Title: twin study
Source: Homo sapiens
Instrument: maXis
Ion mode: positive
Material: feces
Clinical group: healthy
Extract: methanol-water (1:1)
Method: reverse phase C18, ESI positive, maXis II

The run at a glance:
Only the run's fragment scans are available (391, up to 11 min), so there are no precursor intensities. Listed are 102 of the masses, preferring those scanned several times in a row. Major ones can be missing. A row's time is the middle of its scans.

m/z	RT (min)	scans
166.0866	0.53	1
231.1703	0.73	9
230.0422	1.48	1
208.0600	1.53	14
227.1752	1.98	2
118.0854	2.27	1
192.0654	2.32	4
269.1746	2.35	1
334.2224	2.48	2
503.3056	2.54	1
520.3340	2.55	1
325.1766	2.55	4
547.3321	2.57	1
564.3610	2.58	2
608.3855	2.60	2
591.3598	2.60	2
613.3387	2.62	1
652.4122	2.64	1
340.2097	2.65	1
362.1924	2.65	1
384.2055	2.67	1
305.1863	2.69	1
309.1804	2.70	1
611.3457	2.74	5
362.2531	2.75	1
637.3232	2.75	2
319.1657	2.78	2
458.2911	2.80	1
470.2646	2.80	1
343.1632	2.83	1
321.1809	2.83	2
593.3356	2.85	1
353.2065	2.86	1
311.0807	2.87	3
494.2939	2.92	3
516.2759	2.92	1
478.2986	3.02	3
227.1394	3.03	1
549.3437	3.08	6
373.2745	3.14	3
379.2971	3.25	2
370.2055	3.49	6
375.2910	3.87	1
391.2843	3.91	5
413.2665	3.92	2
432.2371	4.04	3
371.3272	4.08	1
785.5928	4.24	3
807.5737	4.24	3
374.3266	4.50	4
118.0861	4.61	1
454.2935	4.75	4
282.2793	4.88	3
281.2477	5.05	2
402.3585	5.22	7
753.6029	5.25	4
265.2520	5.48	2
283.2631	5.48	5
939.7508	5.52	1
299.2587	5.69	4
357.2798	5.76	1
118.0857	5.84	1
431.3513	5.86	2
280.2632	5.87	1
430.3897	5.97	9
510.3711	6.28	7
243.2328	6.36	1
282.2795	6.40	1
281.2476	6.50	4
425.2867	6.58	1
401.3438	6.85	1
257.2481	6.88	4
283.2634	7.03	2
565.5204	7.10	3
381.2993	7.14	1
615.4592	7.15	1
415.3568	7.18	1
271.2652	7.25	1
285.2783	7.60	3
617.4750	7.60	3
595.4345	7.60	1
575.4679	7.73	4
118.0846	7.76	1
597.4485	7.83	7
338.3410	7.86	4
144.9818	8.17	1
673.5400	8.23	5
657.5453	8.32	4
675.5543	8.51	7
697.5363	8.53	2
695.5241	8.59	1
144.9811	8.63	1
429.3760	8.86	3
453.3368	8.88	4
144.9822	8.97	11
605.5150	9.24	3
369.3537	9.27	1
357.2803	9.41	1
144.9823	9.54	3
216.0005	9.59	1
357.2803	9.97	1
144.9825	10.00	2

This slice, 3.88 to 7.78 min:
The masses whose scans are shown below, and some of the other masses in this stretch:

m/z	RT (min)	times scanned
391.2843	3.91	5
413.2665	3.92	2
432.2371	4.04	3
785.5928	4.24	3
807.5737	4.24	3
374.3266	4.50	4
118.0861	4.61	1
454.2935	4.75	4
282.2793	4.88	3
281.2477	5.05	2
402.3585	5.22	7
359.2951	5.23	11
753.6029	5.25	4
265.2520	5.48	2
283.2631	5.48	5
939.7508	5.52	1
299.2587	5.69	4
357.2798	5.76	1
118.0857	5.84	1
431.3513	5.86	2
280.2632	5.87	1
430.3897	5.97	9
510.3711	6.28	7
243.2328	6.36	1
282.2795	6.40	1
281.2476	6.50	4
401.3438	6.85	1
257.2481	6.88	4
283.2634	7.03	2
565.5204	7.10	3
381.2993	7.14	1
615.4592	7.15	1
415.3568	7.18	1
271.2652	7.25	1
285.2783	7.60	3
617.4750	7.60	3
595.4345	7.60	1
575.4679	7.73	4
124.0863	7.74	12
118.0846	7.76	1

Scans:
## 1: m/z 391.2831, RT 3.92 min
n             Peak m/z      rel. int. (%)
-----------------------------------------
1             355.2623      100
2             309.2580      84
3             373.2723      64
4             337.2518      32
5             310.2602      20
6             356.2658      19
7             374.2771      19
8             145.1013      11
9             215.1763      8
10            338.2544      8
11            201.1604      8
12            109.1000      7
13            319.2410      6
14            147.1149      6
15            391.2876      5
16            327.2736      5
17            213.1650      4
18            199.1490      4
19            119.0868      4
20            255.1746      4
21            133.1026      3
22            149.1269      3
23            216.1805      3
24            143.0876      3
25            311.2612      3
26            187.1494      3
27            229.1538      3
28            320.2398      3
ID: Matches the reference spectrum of 12-Ketolithocholic acid. Formula C24H38O4, ion [M+H]+, structure CC(CCC(=O)O)C1CCC2C3CCC4CC(O)CCC4(C)C3CC(=O)C12C. A positional isomer or stereoisomer could give the same spectrum.
Assigned peaks:
- 373.2723 C24H37O3+ (H2O lost)
- 355.2623 C24H35O2+ (2 H2O lost)
- 337.2518 C24H33O+ (3 H2O lost)
- 319.2410 C24H31+
- 309.2580 C23H33+
- 145.1013 C11H13+

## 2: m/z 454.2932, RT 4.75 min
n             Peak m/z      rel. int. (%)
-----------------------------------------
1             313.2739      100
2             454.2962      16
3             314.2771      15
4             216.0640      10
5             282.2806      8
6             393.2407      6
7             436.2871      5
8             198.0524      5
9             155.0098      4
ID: Level 3: LPE 16:0 | C21H44NO7P | [M+H]+.
Assigned peaks:
- 454.2962 C21H45NO7P+ (precursor)
- 393.2407 C19H38O6P+ (C2H7NO lost)
- 313.2739 C19H37O3+
- 198.0524 C5H13NO5P+
- 155.0098 C3H8O5P+

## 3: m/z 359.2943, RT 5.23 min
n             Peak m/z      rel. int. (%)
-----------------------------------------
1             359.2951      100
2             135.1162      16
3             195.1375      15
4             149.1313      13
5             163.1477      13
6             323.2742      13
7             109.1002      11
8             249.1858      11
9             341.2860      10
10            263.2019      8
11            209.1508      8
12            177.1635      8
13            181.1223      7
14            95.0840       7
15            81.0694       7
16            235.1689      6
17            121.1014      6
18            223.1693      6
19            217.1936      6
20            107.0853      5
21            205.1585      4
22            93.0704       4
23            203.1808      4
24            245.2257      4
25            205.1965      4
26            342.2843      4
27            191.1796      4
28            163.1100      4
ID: Ion formula C24H39O2+; adduct and structure open. (p = 1.00).
Assigned peaks:
- 359.2951 C24H39O2+ (precursor)
- 323.2742 C24H35+ (2 H2O lost)
- 245.2257 C18H29+
- 235.1689 C15H23O2+
- 223.1693 C14H23O2+
- 217.1936 C16H25+
- 205.1585 C14H21O+
- 195.1375 C12H19O2+
- 191.1796 C14H23+
- 181.1223 C11H17O2+
- 177.1635 C13H21+
- 163.1477 C12H19+
- 149.1313 C11H17+
- 135.1162 C10H15+
- 121.1014 C9H13+
- 109.1002 C8H13+
- 107.0853 C8H11+
- 93.0704 C7H9+
- 81.0694 C6H9+

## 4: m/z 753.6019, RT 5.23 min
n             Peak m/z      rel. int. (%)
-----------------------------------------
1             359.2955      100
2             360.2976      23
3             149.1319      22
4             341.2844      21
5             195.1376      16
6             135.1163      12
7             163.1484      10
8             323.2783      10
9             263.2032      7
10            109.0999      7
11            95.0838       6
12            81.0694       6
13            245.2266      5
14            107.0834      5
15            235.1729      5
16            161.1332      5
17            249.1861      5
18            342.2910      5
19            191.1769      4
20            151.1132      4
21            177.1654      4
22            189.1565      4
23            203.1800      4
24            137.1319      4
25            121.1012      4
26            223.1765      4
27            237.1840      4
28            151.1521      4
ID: Ion formula C48H81O6+; adduct and structure open. (p = 1.00).
Assigned peaks:
- 359.2955 C24H39O2+
- 341.2844 C24H37O+
- 245.2266 C18H29+
- 195.1376 C12H19O2+
- 163.1484 C12H19+
- 149.1319 C11H17+
- 135.1163 C10H15+
- 109.0999 C8H13+
- 81.0694 C6H9+

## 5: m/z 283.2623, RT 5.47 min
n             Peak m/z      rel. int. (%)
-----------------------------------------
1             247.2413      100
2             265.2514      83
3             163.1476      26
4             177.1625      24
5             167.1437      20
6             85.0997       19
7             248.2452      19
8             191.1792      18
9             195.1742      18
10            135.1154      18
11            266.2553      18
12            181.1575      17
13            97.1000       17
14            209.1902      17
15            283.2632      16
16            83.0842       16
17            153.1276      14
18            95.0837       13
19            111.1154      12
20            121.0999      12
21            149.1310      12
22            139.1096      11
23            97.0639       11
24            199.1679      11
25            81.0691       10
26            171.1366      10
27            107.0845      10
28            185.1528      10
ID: Ion formula C18H35O2+; adduct and structure open. (p = 1.00).
Assigned peaks:
- 283.2632 C18H35O2+ (precursor)
- 265.2514 C18H33O+ (H2O lost)
- 247.2413 C18H31+ (2 H2O lost)
- 209.1902 C14H25O+ (C4H10O lost)
- 199.1679 C12H23O2+ (C6H12 lost)
- 195.1742 C13H23O+ (C5H12O lost)
- 185.1528 C11H21O2+ (C7H14 lost)
- 181.1575 C12H21O+
- 171.1366 C10H19O2+
- 153.1276 C10H17O+
- 149.1310 C11H17+
- 135.1154 C10H15+
- 121.0999 C9H13+
- 111.1154 C8H15+
- 107.0845 C8H11+
- 97.1000 C7H13+
- 97.0639 C6H9O+
- 83.0842 C6H11+
- 81.0691 C6H9+

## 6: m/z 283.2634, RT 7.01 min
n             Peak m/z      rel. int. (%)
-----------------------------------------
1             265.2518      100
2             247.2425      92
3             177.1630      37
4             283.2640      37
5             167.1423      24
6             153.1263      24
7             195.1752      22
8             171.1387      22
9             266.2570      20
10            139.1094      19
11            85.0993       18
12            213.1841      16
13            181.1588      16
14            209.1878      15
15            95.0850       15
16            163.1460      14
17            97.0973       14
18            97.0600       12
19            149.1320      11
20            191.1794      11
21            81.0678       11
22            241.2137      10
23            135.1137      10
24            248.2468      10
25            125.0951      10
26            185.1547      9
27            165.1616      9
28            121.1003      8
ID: Ion formula C18H35O2+; adduct and structure open. (p = 1.00).
Assigned peaks:
- 283.2640 C18H35O2+ (precursor)
- 265.2518 C18H33O+ (H2O lost)
- 247.2425 C18H31+ (2 H2O lost)
- 213.1841 C13H25O2+ (C5H10 lost)
- 181.1588 C12H21O+
- 167.1423 C11H19O+
- 153.1263 C10H17O+
- 149.1320 C11H17+
- 125.0951 C8H13O+
- 121.1003 C9H13+
- 95.0850 C7H11+

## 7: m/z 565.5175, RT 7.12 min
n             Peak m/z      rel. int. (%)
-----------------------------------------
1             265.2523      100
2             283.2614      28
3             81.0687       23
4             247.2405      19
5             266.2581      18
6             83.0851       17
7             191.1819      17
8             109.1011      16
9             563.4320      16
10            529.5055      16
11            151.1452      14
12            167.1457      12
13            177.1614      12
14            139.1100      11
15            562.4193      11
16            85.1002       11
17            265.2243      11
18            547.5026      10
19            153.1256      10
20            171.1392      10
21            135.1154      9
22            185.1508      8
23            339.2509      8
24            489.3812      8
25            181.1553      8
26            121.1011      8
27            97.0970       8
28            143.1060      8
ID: Ion formula C36H69O4+; adduct and structure open. (p = 0.99).
Assigned peaks:
- 339.2509 C20H35O4+
- 283.2614 C18H35O2+
- 265.2523 C18H33O+
- 247.2405 C18H31+
- 143.1060 C8H15O2+
- 135.1154 C10H15+
- 121.1011 C9H13+
- 109.1011 C8H13+
- 85.1002 C6H13+
- 83.0851 C6H11+
- 81.0687 C6H9+

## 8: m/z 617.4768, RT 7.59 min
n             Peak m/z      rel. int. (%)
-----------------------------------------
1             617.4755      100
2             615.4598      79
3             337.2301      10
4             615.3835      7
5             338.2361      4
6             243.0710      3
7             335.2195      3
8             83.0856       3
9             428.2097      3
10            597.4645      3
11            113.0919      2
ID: Tentative composition C36H66NaO6+.

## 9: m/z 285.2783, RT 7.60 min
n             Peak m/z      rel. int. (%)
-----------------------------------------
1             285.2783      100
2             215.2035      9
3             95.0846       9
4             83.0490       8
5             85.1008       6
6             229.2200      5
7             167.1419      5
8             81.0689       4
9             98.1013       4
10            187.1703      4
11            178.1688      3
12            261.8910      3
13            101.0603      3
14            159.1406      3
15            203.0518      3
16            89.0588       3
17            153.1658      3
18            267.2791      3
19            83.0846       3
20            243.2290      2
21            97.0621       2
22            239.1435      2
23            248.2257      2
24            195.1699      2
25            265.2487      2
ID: Ion C18H37O2+, likely [M+H]+ of C18H36O2; structure open.

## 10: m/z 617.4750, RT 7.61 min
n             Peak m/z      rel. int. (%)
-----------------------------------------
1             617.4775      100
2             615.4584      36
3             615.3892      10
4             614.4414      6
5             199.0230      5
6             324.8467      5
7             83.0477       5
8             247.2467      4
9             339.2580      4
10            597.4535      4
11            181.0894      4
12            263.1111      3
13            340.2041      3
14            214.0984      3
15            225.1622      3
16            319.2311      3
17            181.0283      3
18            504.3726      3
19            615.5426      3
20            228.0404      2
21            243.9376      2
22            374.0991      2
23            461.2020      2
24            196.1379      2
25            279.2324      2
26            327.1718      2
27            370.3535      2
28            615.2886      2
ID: Tentative composition C36H66NaO6+. A better scan would help confirm this.

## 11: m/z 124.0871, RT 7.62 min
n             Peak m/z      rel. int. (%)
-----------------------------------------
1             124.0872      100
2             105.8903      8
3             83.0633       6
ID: Tentative composition C6H10N3+. A better scan would help confirm this.

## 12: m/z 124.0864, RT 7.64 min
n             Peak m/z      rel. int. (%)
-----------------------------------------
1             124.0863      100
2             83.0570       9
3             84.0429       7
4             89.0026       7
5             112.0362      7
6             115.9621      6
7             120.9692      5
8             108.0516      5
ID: Ion formula C6H10N3+; adduct and structure open. A better scan would help confirm this.

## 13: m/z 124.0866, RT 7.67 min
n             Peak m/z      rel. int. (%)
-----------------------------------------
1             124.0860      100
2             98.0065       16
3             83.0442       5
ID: Ion formula C6H10N3+; adduct and structure open. A better scan would help confirm this.

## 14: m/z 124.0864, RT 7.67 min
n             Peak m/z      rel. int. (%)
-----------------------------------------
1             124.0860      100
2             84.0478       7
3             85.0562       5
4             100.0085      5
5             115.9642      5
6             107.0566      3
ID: Tentative composition C6H10N3+.

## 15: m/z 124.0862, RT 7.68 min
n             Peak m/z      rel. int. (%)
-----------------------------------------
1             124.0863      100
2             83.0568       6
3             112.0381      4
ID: Tentative composition C6H10N3+. A better scan would help confirm this.

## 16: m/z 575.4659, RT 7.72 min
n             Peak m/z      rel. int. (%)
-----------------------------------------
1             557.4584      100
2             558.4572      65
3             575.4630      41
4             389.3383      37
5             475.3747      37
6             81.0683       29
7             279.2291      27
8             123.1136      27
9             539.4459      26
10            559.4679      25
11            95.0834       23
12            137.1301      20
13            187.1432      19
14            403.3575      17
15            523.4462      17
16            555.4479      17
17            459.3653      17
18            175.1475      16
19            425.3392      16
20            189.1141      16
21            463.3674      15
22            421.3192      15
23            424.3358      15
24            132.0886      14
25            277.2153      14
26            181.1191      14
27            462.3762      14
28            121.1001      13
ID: Tentative composition C36H63O5+. A better scan would help confirm this.

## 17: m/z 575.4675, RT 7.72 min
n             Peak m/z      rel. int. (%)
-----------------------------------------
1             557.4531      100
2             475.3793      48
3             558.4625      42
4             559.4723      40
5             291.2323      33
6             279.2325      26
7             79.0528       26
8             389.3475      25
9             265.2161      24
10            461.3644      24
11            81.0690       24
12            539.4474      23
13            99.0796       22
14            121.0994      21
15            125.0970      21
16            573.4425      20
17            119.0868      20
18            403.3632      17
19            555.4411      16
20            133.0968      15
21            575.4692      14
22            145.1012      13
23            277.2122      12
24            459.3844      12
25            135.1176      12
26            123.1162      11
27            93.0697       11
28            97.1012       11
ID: Tentative composition C36H63O5+. (p = 0.73).
Assigned peaks:
- 575.4692 C36H63O5+ (precursor)
- 558.4625 C36H62O4+•
- 557.4531 C36H61O4+ (H2O lost)
- 539.4474 C36H59O3+ (2 H2O lost)
- 475.3793 C30H51O4+
- 459.3844 C30H51O3+
- 291.2323 C19H31O2+
- 279.2325 C18H31O2+
- 265.2161 C17H29O2+
- 145.1012 C11H13+
- 123.1162 C9H15+
- 99.0796 C6H11O+
- 97.1012 C7H13+
- 93.0697 C7H9+
- 81.0690 C6H9+

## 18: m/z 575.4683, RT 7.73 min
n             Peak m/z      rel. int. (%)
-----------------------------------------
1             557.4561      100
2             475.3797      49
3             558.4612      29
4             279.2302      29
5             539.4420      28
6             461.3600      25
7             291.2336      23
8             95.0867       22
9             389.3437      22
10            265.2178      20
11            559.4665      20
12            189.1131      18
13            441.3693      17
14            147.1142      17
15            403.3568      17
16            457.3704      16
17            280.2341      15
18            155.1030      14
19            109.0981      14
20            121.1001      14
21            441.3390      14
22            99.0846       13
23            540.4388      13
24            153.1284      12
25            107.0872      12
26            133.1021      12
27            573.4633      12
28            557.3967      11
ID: Tentative composition C36H63O5+. A better scan would help confirm this.

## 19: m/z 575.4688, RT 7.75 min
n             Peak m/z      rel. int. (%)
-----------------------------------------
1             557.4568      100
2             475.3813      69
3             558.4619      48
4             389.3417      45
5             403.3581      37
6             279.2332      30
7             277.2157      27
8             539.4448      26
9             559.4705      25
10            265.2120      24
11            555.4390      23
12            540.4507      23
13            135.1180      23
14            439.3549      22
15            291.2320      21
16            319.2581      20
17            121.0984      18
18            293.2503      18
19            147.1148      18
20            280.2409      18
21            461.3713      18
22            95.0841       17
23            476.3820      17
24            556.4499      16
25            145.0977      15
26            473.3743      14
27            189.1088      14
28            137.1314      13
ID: Tentative composition C36H63O5+.

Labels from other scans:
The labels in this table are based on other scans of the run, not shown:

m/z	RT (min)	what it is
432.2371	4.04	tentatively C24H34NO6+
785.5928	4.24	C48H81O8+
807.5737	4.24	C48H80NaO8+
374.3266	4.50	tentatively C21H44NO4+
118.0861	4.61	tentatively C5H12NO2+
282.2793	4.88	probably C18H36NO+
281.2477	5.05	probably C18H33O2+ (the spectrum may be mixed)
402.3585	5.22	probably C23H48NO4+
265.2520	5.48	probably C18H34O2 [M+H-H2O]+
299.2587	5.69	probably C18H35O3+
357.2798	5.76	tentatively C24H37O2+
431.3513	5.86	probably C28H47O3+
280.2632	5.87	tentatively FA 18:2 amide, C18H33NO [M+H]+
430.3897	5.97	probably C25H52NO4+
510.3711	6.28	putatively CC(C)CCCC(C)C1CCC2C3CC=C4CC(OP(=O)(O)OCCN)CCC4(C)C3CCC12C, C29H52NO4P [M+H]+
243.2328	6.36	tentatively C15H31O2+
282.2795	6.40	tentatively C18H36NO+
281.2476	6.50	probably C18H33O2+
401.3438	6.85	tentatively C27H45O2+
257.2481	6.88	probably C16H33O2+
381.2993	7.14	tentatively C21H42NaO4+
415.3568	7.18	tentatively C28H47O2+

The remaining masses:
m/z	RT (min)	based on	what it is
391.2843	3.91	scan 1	putatively 12-Ketolithocholic acid, C24H38O4 [M+H]+
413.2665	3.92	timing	probably [M+Na]+ of the molecule that gives 391.2843 (putatively 12-Ketolithocholic acid)
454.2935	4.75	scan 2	LPE 16:0, C21H44NO7P [M+H]+
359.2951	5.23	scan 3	C24H39O2+
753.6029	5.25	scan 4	C48H81O6+
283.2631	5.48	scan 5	C18H35O2+
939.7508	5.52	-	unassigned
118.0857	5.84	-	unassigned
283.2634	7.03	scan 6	C18H35O2+
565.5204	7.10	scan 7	C36H69O4+
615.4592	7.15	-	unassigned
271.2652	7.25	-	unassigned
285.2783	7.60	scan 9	probably C18H36O2 [M+H]+
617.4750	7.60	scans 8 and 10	tentatively C36H66NaO6+
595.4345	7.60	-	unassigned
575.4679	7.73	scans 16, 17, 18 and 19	tentatively C36H63O5+
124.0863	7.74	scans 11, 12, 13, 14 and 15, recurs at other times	tentatively C6H10N3+ (perhaps background, or a peak's tail)
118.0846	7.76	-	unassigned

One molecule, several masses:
- At 3.91 min, 2 masses probably come from one molecule, putatively 12-Ketolithocholic acid (C24H38O4): 391.2843 [M+H]+ and 413.2665 [M+Na]+.